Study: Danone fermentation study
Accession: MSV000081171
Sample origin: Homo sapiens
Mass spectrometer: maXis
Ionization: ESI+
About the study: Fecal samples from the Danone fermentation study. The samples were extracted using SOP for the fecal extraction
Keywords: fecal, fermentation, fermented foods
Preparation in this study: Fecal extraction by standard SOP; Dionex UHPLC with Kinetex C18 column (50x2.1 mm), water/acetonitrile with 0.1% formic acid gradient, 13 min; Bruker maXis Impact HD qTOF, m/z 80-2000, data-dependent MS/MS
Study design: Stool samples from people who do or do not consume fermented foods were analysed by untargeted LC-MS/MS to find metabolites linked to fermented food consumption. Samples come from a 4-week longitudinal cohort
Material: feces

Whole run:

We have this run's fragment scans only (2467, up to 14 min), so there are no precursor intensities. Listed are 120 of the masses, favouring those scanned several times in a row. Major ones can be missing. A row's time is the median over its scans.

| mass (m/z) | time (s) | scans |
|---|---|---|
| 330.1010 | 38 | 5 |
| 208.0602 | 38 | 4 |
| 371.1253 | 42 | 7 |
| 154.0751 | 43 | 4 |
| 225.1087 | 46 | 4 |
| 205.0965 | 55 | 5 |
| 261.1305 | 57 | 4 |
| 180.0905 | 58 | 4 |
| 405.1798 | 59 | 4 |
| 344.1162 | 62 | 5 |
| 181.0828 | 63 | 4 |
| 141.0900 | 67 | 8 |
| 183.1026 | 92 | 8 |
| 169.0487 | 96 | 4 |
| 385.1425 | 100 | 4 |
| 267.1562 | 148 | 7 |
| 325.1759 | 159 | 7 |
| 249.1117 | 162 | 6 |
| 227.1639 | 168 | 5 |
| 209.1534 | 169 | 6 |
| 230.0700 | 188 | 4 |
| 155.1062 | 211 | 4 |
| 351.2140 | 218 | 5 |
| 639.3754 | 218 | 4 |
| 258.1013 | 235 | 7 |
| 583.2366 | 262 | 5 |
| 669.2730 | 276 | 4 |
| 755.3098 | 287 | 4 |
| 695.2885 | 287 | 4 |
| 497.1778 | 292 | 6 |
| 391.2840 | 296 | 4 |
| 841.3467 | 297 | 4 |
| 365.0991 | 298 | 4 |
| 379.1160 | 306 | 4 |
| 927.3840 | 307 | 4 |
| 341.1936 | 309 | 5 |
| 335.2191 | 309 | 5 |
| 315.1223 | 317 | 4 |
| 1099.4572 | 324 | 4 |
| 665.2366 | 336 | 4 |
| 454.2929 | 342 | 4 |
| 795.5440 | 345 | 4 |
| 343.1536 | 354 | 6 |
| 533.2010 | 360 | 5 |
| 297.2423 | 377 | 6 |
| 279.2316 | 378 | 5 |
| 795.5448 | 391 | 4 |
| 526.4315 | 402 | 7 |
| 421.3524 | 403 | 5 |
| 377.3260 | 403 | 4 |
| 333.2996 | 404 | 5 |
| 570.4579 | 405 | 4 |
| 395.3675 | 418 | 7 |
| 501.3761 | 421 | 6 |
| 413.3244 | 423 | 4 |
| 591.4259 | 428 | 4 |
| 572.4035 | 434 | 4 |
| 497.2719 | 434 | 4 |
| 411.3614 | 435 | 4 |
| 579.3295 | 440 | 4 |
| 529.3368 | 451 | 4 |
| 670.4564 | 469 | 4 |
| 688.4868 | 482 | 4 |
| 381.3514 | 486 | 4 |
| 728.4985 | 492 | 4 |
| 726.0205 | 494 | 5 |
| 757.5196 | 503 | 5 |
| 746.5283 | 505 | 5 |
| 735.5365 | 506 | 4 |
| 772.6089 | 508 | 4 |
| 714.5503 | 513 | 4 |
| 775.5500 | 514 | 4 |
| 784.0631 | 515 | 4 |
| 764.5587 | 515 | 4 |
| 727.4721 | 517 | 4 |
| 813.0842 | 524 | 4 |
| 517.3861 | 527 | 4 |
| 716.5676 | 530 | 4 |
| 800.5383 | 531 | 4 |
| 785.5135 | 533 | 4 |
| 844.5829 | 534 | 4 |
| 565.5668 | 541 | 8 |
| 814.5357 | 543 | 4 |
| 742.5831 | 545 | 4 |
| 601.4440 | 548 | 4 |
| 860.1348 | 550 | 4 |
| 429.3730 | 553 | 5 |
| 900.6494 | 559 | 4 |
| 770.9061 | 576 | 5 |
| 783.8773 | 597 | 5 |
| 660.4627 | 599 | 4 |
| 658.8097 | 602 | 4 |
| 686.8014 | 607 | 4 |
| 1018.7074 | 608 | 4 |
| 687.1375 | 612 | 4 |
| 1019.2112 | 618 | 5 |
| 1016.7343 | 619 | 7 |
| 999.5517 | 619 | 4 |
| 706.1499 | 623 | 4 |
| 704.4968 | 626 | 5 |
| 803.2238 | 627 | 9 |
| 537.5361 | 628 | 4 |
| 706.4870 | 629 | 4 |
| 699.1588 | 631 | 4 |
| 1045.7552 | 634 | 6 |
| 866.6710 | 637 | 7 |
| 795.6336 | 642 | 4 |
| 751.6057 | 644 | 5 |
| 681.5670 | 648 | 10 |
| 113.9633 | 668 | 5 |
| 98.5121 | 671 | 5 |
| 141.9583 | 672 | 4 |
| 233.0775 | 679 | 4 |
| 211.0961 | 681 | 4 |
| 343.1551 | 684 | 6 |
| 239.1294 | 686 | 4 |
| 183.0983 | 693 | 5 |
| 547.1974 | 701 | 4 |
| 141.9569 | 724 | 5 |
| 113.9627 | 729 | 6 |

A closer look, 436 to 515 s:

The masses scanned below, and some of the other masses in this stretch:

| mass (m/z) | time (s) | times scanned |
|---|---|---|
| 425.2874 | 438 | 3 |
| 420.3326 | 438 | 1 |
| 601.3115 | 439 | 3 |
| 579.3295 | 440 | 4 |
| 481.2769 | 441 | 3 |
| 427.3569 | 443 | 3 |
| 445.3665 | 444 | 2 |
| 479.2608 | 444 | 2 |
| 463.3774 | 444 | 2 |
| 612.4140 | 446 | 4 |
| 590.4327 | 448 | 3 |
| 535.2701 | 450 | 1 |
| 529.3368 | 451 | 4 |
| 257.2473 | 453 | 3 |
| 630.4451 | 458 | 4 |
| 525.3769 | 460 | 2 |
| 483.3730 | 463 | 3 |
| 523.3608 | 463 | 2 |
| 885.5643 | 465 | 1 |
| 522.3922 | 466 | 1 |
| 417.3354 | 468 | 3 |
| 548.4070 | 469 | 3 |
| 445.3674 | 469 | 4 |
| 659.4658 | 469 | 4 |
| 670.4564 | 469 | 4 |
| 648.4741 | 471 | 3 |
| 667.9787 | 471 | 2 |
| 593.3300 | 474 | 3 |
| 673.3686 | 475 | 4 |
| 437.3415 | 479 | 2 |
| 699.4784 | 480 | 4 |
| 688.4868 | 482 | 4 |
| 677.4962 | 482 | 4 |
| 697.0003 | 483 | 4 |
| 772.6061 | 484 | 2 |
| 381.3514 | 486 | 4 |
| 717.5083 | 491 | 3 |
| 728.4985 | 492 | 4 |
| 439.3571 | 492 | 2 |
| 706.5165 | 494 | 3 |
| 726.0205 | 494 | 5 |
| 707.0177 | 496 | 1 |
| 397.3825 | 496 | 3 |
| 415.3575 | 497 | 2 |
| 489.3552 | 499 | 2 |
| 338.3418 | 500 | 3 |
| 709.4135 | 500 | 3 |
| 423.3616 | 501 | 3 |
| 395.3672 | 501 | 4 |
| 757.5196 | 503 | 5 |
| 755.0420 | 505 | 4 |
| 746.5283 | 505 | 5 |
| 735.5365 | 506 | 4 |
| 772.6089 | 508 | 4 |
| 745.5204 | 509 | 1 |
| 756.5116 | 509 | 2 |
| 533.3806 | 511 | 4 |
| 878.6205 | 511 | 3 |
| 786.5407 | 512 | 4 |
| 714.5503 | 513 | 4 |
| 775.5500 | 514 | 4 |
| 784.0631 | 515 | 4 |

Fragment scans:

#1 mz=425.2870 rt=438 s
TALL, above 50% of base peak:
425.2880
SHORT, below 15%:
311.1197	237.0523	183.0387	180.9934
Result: Ion formula probably C22H42NaO6+. This scan alone may not settle the call.

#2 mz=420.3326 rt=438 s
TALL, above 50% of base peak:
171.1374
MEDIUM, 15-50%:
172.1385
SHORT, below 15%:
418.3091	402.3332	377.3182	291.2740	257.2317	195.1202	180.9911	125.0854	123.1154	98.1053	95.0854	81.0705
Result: [M+NH4]+ of C22H42O6; a weak lead is Triethylene glycol bis(2-ethylhexanoate), CCCCC(CC)C(=O)OCCOCCOCCOC(=O)C(CC)CCCC or something close to it.
Chance of each structure for C22H42O6 [M+NH4]+:
- Triethylene glycol bis(2-ethylhexanoate), CCCCC(CC)C(=O)OCCOCCOCCOC(=O)C(CC)CCCC: 0.10
- something else: 0.90
Peak formulas, by exact mass:
- 81.0705 = C6H9+
- 95.0854 = C7H11+
- 171.1374 = C10H19O2+

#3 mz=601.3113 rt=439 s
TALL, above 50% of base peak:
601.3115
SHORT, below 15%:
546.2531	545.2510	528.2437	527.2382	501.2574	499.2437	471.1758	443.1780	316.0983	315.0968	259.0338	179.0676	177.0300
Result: C28H51NaO10P+; most likely C28H51O10P as [M+Na]+. No structure assigned.
Peak formulas, by exact mass:
- 179.0676 = C8H12NaO3+
- 259.0338 = C8H13NaO6P+
- 443.1780 = C19H33NaO8P+
- 471.1758 = C20H33NaO9P+
- 527.2382 = C24H41NaO9P+ loss of C4H10O
- 601.3115 = precursor

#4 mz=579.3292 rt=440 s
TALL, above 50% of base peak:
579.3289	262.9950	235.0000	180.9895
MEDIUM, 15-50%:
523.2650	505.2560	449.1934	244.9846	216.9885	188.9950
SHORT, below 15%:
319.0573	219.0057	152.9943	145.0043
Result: Elutes with scan 3, and the two masses fit one molecule, C28H51O10P, as [M+Na]+ there and [M+H]+ here. That would make the ion C28H52O10P+.
Peak formulas, by exact mass:
- 145.0043 = C5H6O3P+
- 152.9943 = C3H6O5P+
- 180.9895 = C4H6O6P+
- 188.9950 = C6H6O5P+
- 216.9885 = C7H6O6P+
- 219.0057 = C7H8O6P+
- 235.0000 = C7H8O7P+
- 244.9846 = C8H6O7P+
- 262.9950 = C8H8O8P+
- 449.1934 = C20H34O9P+
- 505.2560 = C24H42O9P+ loss of C4H10O
- 523.2650 = C24H44O10P+ loss of C4H8
- 579.3289 = precursor

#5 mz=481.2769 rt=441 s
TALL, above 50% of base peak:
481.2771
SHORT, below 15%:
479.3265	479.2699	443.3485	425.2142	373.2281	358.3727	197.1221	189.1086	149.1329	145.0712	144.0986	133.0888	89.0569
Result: Ion formula probably C24H42NaO8+. This ion alone may not settle the call.

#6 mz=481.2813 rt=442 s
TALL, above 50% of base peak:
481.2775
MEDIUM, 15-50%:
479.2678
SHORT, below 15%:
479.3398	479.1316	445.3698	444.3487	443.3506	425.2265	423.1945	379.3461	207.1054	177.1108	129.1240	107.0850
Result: Low-mass fragments fit 107.0850 C8H11+. No formula scored well. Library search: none.

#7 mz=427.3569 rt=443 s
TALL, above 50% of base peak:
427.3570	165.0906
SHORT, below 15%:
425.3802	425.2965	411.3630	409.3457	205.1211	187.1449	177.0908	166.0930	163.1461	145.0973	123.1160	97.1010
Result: C29H47O2+; most likely C29H46O2 as [M+H]+. No structure assigned. Class: Prenol lipids.
Peak formulas, by exact mass:
- 97.1010 = C7H13+
- 123.1160 = C9H15+
- 165.0906 = C10H13O2+
- 177.0908 = C11H13O2+
- 205.1211 = C13H17O2+
- 409.3457 = C29H45O+ loss of H2O
- 427.3570 = precursor

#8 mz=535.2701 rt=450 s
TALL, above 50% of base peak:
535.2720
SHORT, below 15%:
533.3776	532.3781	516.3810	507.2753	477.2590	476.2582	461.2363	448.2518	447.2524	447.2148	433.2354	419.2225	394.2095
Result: Ion formula probably C33H35N4O3+. Class: Tetrapyrroles and derivatives.
Peak formulas, by exact mass:
- 394.2095 = C23H28N3O3+
- 419.2225 = C28H27N4+
- 447.2148 = C29H27N4O+ loss of C4H8O2
- 447.2524 = C30H31N4+ loss of C3H4O3
- 448.2518 = C31H32N2O+•
- 461.2363 = C32H31NO2+•
- 507.2753 = C32H35N4O2+ loss of CO
- 535.2720 = precursor

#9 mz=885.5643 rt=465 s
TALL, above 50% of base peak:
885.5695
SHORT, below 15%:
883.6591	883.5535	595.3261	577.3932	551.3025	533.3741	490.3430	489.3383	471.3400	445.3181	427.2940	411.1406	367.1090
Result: No formula scored well. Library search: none.

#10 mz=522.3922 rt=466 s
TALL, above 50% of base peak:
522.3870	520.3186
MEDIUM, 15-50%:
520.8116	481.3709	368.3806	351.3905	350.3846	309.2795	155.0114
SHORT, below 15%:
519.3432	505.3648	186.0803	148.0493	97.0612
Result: Precursor loses NH3 to 505.3648. No formula scored well. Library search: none.

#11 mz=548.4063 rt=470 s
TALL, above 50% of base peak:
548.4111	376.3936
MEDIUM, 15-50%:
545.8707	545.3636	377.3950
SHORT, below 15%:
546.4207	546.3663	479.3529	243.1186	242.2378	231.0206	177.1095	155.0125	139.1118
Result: Low-mass fragments fit 139.1118 C9H15O+. No formula scored well. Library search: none.

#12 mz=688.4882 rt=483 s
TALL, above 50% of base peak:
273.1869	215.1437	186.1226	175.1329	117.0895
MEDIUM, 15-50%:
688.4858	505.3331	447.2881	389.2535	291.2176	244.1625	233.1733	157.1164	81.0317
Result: No formula scored well. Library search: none.

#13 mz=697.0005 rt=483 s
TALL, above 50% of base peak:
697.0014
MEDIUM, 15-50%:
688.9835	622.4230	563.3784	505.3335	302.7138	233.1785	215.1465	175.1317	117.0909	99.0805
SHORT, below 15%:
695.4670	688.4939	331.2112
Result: Low-mass fragments fit 117.0909 C6H13O2+, 99.0805 C6H11O+. No formula scored well. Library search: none.

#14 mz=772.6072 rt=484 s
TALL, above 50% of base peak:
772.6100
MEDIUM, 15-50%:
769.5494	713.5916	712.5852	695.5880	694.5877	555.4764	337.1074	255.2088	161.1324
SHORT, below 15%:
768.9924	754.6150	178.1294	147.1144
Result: Precursor loses C2H4O2 to 712.5852. Low-mass fragments fit 161.1324 C12H17+. No formula scored well. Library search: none.

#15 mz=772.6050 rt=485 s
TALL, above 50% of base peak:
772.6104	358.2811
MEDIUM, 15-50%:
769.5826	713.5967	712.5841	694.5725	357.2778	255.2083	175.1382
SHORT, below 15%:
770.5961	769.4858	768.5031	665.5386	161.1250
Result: Precursor loses C2H4O2 to 712.5841. No formula scored well. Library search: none.

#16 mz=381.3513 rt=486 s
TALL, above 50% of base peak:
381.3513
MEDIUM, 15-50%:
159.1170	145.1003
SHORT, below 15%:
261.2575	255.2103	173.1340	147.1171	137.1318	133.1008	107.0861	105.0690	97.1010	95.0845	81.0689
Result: C28H45+; most likely C28H48O2 as [M+H-2H2O]+. No structure assigned. Class: Steroids and steroid derivatives.
Chance of each structure for C28H48O2 [M+H-2H2O]+:
- CC(C)C(C)CCC(C)C1CCC2C3C(O)C=C4CC(O)CCC4(C)C3CCC12C: 0.10
- something else: 0.90
Peak formulas, by exact mass:
- 81.0689 = C6H9+
- 95.0845 = C7H11+
- 97.1010 = C7H13+
- 105.0690 = C8H9+
- 107.0861 = C8H11+
- 133.1008 = C10H13+
- 137.1318 = C10H17+
- 145.1003 = C11H13+
- 147.1171 = C11H15+
- 159.1170 = C12H15+
- 255.2103 = C19H27+
- 261.2575 = C19H33+
- 381.3513 = precursor

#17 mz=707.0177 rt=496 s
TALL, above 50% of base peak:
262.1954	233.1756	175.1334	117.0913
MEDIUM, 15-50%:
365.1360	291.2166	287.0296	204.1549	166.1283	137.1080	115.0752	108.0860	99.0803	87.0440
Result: Low-mass fragments fit 117.0913 C6H13O2+, 115.0752 C6H11O2+, 87.0440 C4H7O2+. No formula scored well. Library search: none.

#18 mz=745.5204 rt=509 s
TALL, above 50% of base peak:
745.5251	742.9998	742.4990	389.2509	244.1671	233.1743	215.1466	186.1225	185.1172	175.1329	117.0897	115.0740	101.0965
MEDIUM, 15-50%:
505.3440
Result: Low-mass fragments fit 101.0965 C6H13O+. No formula scored well. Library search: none.

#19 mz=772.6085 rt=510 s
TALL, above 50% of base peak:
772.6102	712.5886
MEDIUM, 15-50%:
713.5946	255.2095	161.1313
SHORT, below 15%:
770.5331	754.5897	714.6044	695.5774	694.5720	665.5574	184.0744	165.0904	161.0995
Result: Precursor loses C2H4O2 to 712.5886. Low-mass fragments fit 161.1313 C12H17+. No formula scored well. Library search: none.

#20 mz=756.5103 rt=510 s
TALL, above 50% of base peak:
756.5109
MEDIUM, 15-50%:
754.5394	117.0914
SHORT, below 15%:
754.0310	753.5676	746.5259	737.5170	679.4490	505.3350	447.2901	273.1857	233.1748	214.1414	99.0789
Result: Low-mass fragments fit 117.0914 C6H13O2+. No formula scored well. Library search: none.

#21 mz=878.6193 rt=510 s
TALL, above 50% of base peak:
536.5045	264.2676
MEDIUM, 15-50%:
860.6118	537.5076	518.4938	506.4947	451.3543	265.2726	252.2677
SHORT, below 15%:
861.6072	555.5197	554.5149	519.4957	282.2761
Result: Tentatively the lipid Hex2Cer 34:1;O3 (C46H87NO14, [M+H]+).
Peak formulas, by exact mass:
- 252.2677 = C17H34N+
- 264.2676 = C18H34N+
- 451.3543 = C31H47O2+
- 506.4947 = C33H64NO2+
- 518.4938 = C34H64NO2+
- 536.5045 = C34H66NO3+
- 554.5149 = C34H68NO4+
- 860.6118 = C46H86NO13+ loss of H2O

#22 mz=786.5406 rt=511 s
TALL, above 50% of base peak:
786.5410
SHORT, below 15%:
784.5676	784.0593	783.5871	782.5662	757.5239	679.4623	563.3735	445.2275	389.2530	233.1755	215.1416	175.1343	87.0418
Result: Ion formula probably C46H77NO7P+. This scan alone may not settle the call.

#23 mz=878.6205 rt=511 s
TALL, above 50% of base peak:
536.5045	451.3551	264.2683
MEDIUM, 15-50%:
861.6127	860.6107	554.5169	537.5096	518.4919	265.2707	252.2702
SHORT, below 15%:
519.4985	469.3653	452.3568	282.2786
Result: Tentatively the lipid Hex2Cer 34:1;O3 (C46H87NO14, [M+H]+).
Peak formulas, by exact mass:
- 264.2683 = C18H34N+
- 282.2786 = C18H36NO+
- 451.3551 = C31H47O2+
- 469.3653 = C31H49O3+
- 518.4919 = C34H64NO2+
- 536.5045 = C34H66NO3+
- 860.6107 = C46H86NO13+ loss of H2O
- 861.6127 = C46H87NO13+•

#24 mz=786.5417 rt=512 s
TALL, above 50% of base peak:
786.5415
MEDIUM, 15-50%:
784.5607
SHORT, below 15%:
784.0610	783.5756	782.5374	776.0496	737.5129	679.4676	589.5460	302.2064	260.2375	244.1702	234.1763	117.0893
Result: Ion formula probably C46H77NO7P+. This scan alone may not settle the call.

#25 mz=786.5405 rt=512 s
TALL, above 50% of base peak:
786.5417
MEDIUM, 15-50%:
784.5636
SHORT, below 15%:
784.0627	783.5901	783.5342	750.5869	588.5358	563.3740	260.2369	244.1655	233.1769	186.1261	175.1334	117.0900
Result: Ion formula probably C46H77NO7P+. This scan alone may not settle the call.

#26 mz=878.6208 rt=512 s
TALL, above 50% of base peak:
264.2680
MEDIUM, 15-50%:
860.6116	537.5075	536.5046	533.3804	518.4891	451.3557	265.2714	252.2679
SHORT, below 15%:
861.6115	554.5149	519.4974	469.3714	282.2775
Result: Tentatively the lipid Hex2Cer 34:1;O3 (C46H87NO14, [M+H]+).
Peak formulas, by exact mass:
- 252.2679 = C17H34N+
- 264.2680 = C18H34N+
- 282.2775 = C18H36NO+
- 451.3557 = C31H47O2+
- 469.3714 = C34H47N+•
- 518.4891 = C34H64NO2+
- 536.5046 = C34H66NO3+
- 554.5149 = C34H68NO4+
- 860.6116 = C46H86NO13+ loss of H2O
- 861.6115 = C46H87NO13+•

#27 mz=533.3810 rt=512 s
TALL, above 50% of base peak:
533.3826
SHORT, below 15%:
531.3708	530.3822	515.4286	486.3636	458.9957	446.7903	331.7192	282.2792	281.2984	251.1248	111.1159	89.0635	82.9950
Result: Low-mass fragments fit 111.1159 C8H15+. No formula scored well. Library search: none.

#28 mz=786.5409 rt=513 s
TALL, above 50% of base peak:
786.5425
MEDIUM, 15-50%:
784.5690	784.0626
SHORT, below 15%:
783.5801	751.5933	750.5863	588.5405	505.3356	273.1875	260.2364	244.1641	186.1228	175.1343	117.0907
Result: Ion formula probably C46H77NO7P+. This scan alone may not settle the call.

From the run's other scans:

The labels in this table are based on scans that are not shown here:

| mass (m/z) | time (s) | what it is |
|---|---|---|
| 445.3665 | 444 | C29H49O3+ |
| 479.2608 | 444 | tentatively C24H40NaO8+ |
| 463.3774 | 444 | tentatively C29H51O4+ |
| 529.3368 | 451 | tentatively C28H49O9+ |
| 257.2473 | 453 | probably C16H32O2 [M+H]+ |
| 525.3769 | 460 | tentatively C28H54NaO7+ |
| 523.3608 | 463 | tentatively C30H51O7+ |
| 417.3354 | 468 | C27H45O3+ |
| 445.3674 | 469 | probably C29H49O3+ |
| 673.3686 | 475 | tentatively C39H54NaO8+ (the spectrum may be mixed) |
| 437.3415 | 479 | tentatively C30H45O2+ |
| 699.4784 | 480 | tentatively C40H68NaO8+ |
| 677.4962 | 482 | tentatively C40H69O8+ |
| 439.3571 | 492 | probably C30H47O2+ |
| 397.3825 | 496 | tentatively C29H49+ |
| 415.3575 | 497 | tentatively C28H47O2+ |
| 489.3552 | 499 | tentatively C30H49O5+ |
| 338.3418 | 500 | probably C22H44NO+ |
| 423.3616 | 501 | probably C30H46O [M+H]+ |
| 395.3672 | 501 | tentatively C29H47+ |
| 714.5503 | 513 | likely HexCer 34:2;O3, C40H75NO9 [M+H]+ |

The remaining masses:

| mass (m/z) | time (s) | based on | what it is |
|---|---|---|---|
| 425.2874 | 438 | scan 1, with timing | probably [M+Na]+ of the molecule that gives 420.3326 (tentatively Triethylene glycol bis(2-ethylhexanoate) or an isomer), usually a lab contaminant |
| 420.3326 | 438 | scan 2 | tentatively Triethylene glycol bis(2-ethylhexanoate) or an isomer, C22H42O6 [M+NH4]+, usually a lab contaminant |
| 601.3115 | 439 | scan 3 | probably C28H51O10P [M+Na]+ |
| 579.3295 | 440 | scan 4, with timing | probably [M+H]+ of the molecule that gives 601.3115 (C28H51O10P) |
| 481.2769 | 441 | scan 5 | tentatively C24H42NaO8+ |
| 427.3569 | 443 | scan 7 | probably C29H46O2 [M+H]+ |
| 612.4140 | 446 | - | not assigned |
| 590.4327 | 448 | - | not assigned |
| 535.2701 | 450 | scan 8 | tentatively C33H35N4O3+ |
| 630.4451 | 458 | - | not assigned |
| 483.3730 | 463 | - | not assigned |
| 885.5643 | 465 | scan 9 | not assigned |
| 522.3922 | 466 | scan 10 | not assigned |
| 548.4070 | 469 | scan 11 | not assigned |
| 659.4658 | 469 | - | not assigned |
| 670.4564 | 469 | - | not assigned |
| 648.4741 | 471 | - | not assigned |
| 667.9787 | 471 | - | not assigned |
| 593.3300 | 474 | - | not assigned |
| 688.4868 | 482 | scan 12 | not assigned |
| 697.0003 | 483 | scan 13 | not assigned |
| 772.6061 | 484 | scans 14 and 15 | not assigned |
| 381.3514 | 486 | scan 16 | probably C28H48O2 [M+H-2H2O]+ |
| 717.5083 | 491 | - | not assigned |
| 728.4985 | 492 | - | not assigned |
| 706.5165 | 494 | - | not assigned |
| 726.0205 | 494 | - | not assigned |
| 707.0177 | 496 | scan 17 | not assigned |
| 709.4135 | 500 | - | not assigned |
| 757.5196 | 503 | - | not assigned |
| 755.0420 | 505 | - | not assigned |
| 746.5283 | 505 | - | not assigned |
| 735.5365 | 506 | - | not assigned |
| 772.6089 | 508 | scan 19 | not assigned |
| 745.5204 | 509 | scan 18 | not assigned |
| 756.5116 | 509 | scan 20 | not assigned |
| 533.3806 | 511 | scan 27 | not assigned |
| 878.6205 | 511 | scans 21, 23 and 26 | tentatively Hex2Cer 34:1;O3, C46H87NO14 [M+H]+ |
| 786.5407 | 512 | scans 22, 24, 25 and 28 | tentatively C46H77NO7P+ |
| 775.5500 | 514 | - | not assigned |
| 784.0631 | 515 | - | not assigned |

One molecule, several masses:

- At 438 s, 2 masses probably come from one molecule, tentatively Triethylene glycol bis(2-ethylhexanoate) or an isomer (C22H42O6), usually a lab contaminant: 420.3326 [M+NH4]+ and 425.2874 [M+Na]+.
- At 439 s, 2 masses probably come from one molecule, C28H51O10P: 601.3115 [M+Na]+ and 579.3295 [M+H]+.